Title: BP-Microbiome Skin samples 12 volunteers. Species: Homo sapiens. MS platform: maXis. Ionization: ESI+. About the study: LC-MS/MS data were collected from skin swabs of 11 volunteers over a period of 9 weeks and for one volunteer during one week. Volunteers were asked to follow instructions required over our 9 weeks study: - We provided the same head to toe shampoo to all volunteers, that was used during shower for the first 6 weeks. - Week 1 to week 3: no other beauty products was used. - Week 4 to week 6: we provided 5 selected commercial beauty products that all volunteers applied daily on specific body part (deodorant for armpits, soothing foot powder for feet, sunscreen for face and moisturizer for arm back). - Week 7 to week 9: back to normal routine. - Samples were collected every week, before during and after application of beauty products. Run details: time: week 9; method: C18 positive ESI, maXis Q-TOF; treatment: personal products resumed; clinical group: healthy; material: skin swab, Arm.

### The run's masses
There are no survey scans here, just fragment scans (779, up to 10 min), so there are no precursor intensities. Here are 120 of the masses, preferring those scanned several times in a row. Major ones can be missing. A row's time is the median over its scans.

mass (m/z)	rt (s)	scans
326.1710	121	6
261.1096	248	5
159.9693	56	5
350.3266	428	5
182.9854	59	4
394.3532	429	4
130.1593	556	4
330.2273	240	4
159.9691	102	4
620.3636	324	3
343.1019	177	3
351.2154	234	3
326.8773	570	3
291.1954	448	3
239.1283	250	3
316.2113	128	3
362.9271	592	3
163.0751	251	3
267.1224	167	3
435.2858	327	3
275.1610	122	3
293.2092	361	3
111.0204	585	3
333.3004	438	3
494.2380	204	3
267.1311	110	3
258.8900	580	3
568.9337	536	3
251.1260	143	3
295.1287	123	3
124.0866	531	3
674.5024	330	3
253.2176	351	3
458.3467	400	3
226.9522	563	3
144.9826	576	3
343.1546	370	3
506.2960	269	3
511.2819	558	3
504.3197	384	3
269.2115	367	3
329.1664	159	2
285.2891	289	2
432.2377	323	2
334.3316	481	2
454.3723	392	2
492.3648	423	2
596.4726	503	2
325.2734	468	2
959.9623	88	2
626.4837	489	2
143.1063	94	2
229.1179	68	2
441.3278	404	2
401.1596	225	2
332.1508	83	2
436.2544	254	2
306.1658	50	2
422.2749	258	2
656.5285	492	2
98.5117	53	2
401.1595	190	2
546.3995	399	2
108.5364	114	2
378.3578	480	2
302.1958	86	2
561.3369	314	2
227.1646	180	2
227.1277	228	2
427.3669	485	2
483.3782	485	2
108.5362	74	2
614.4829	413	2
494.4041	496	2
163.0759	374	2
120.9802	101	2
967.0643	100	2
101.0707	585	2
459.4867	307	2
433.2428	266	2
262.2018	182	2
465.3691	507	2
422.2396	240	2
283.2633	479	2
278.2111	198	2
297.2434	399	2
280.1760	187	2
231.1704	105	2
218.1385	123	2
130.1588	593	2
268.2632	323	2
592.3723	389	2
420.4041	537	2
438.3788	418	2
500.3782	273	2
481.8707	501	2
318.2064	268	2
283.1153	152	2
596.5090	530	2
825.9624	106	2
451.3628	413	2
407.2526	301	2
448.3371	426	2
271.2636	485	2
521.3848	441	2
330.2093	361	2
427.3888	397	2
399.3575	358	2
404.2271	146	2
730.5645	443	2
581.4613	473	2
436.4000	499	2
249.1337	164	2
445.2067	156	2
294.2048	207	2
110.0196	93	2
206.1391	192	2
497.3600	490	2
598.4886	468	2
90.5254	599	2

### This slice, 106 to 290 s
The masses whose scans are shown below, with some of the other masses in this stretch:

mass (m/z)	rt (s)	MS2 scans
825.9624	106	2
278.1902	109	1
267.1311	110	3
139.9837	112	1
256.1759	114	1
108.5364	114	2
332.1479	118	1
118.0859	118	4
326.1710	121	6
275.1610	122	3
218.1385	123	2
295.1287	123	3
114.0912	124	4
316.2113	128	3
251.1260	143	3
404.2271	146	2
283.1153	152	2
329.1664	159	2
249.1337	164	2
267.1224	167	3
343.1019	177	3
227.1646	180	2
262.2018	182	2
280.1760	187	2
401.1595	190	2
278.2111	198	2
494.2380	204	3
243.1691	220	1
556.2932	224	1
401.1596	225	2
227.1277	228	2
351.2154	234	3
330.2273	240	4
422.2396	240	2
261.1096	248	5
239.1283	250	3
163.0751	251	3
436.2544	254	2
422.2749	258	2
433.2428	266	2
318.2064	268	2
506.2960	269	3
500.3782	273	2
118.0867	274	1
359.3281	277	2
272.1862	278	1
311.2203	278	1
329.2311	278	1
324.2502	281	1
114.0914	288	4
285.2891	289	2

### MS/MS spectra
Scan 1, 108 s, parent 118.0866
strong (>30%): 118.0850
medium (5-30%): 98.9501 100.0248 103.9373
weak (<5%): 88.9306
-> Ion formula probably C5H12NO2+.

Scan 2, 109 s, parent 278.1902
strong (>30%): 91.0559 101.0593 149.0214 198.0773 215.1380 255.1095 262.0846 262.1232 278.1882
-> Ion formula probably C20H24N+. This scan alone may not settle the call. Much of the strong signal is not assigned to this ion.

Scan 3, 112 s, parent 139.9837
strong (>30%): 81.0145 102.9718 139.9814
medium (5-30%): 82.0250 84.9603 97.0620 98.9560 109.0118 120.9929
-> Likely inorganic or metal-containing ion. This scan alone may not settle the call.

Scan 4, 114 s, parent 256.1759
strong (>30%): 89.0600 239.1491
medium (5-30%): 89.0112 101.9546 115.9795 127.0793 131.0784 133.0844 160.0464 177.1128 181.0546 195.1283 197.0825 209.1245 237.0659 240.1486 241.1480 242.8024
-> [M+NH4]+ of C10H22O6, probably pentaethylene glycol, OCCOCCOCCOCCOCCO. This scan alone may not settle the call.
Possible structures for C10H22O6 [M+NH4]+ (probability): pentaethylene glycol, OCCOCCOCCOCCOCCO: 82%; other: 18%
Peak formulas, by exact mass: 89.0600 C4H9O2+ from *CCOCCO; 133.0844 C6H13O3+ from *CCOCCOCCO; 177.1128 C8H17O4+ from *CCOCCOCCOCCO; 239.1491 C10H23O6+ (loss of NH3)

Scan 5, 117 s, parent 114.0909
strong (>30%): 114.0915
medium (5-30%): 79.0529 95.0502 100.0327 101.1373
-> Ion formula probably C6H12NO+.

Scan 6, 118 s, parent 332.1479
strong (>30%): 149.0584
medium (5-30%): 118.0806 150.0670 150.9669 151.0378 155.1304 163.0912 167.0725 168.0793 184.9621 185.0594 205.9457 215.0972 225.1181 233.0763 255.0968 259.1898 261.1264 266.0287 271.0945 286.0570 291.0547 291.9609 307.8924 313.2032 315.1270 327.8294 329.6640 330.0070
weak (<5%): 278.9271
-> Ion formula probably C18H22NO5+. This scan alone may not settle the call. Much of the strong signal is not assigned to this ion.

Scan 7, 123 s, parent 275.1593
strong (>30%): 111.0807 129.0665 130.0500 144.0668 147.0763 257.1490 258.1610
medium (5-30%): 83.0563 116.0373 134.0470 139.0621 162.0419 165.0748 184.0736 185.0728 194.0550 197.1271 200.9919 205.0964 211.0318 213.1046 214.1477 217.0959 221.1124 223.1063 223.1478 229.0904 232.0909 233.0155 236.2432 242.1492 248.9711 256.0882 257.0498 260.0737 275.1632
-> Ion formula probably C12H23N2O5+. This scan alone may not settle the call.
Possible structures (probability): 2-[[(E)-hept-2-enoyl]amino]pentanedioic acid, CCCCC=CC(=O)NC(CCC(=O)O)C(=O)O as [M+NH4]+: 11%; N(2)-(3-hydroxy-3-methylhexanoyl)-glutamine, CCCC(C)(O)CC(=O)NC(CCC(N)=O)C(=O)O as [M+H]+: 6%; other: 83%
Peak formulas, by exact mass: 111.0807 C7H11O+; 129.0665 C5H9N2O2+; 130.0500 C5H8NO3+; 144.0668 C6H10NO3+; 147.0763 C5H11N2O3+; 165.0748 C6H13O5+; 197.1271 C10H17N2O2+ (loss of C2H6O3); 205.0964 C11H13N2O2+; 221.1124 C8H17N2O5+ (loss of C4H6); 223.1063 C11H15N2O3+; 257.1490 C12H21N2O4+ (loss of H2O)

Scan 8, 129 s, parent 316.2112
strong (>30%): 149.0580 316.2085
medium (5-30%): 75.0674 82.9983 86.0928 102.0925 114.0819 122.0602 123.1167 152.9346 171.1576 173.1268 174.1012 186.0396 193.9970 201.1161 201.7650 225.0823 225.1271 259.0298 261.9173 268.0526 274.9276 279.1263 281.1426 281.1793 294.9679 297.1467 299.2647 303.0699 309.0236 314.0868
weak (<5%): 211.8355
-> Low-mass fragments fit 123.1167 C9H15+, 102.0925 C5H12NO+.

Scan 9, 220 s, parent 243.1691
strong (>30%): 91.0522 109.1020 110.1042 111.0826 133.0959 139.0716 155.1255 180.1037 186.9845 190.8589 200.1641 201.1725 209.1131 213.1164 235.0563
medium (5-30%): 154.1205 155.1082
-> Neutral losses: HNCO to 200.1641. Low-mass fragments fit 133.0959 C5H13N2O2+, 109.1020 C8H13+.

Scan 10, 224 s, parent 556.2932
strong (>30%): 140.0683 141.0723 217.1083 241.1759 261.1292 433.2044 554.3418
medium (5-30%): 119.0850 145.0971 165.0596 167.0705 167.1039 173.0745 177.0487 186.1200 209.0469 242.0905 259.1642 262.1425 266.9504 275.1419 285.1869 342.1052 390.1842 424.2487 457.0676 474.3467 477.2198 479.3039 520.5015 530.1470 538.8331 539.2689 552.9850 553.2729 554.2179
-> Neutral losses: NH3 to 539.2689, C5H8O4 to 424.2487.

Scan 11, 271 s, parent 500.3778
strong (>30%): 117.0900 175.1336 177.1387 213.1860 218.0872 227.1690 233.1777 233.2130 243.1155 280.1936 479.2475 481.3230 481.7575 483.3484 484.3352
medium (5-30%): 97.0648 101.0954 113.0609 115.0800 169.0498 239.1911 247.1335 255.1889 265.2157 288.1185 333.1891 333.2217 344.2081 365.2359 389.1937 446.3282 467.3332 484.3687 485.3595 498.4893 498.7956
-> Neutral losses: NH3 to 483.3484. Low-mass fragments fit 113.0609 C6H9O2+.

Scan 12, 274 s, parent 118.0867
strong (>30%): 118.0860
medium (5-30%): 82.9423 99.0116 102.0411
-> Ion formula probably C5H12NO2+.

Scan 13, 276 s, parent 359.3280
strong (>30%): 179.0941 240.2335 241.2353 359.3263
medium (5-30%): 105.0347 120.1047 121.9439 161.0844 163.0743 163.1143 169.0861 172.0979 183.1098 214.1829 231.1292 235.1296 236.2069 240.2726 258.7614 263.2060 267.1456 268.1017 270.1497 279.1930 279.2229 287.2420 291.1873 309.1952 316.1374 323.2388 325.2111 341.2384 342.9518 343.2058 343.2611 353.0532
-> The ion is C20H43N2O3+. This scan alone may not settle the call. Much of the strong signal is not assigned to this ion.

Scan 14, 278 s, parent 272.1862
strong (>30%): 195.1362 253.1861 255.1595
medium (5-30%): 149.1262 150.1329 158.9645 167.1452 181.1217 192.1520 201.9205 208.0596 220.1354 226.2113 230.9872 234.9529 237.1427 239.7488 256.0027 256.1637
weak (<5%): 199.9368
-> Ion formula probably C14H26NO4+.

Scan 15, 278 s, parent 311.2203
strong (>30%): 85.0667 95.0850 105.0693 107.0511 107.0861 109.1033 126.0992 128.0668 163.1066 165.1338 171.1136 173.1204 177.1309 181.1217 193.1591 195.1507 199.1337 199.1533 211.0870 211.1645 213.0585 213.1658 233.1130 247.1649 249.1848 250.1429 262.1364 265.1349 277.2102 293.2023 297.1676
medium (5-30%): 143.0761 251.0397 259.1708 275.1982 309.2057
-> Ion formula probably C18H31O4+. This scan alone may not settle the call. Much of the strong signal is not assigned to this ion.

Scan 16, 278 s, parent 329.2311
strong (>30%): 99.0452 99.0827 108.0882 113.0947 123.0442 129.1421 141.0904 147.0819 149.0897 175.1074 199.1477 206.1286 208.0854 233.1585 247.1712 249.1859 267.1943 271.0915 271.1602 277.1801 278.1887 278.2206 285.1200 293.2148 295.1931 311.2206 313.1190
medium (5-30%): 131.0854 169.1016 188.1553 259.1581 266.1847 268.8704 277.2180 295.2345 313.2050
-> Ion formula probably C18H33O5+. This scan alone may not settle the call.

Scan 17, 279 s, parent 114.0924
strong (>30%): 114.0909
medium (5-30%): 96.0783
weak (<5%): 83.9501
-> The ion is C6H12NO+. This scan alone may not settle the call.

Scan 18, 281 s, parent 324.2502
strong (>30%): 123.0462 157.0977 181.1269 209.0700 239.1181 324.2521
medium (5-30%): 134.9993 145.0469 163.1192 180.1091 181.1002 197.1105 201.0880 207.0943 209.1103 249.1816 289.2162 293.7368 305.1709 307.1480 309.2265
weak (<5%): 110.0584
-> Ion formula probably C17H35NNaO3+. This ion alone may not settle the call. Much of the strong signal is not assigned to this ion.

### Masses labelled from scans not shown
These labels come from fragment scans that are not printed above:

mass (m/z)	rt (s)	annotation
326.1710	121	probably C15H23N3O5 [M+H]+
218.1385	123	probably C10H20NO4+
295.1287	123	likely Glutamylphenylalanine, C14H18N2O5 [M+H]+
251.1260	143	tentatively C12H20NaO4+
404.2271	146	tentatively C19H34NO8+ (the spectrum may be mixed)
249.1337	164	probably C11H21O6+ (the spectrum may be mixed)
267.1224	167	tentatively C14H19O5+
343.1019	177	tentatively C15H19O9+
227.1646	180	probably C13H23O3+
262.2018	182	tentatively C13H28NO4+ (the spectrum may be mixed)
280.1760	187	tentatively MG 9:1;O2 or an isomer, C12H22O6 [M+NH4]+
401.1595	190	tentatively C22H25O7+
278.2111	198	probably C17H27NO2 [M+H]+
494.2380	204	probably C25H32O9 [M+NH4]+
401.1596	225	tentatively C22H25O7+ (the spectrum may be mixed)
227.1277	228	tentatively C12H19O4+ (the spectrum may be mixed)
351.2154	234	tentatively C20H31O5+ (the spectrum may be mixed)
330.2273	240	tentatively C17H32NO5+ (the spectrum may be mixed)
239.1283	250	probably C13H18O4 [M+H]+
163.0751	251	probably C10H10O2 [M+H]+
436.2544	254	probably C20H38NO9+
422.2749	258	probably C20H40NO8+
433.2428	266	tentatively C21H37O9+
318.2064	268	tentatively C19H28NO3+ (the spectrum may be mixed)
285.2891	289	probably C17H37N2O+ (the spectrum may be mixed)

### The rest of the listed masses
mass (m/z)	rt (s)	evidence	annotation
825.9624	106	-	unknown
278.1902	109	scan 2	tentatively C20H24N+ (the spectrum may be mixed)
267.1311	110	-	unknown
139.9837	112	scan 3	probably an inorganic or metal-containing ion
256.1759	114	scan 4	likely pentaethylene glycol, C10H22O6 [M+NH4]+, usually a lab contaminant
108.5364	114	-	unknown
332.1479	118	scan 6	tentatively C18H22NO5+ (the spectrum may be mixed)
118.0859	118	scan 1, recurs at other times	tentatively C5H12NO2+ (perhaps background, or a peak's tail)
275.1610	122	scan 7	tentatively C12H23N2O5+
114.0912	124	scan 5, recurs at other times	tentatively C6H12NO+ (perhaps background, or a peak's tail)
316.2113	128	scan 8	unknown
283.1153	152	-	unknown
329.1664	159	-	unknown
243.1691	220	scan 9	unknown
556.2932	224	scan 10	unknown
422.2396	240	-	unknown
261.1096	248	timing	probably [M+Na]+ of the molecule that gives 239.1283 (C13H18O4)
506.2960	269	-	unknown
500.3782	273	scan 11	unknown
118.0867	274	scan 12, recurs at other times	tentatively C5H12NO2+ (perhaps background, or a peak's tail)
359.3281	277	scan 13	probably C20H43N2O3+ (the spectrum may be mixed)
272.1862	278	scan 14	tentatively C14H26NO4+
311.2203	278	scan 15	tentatively C18H31O4+ (the spectrum may be mixed)
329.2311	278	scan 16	tentatively C18H33O5+
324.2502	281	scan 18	tentatively C17H35NNaO3+ (the spectrum may be mixed)
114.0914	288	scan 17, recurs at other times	probably C6H12NO+ (perhaps background, or a peak's tail)

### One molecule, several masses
- At 250 s, 2 masses probably come from one molecule, C13H18O4: 239.1283 [M+H]+ and 261.1096 [M+Na]+.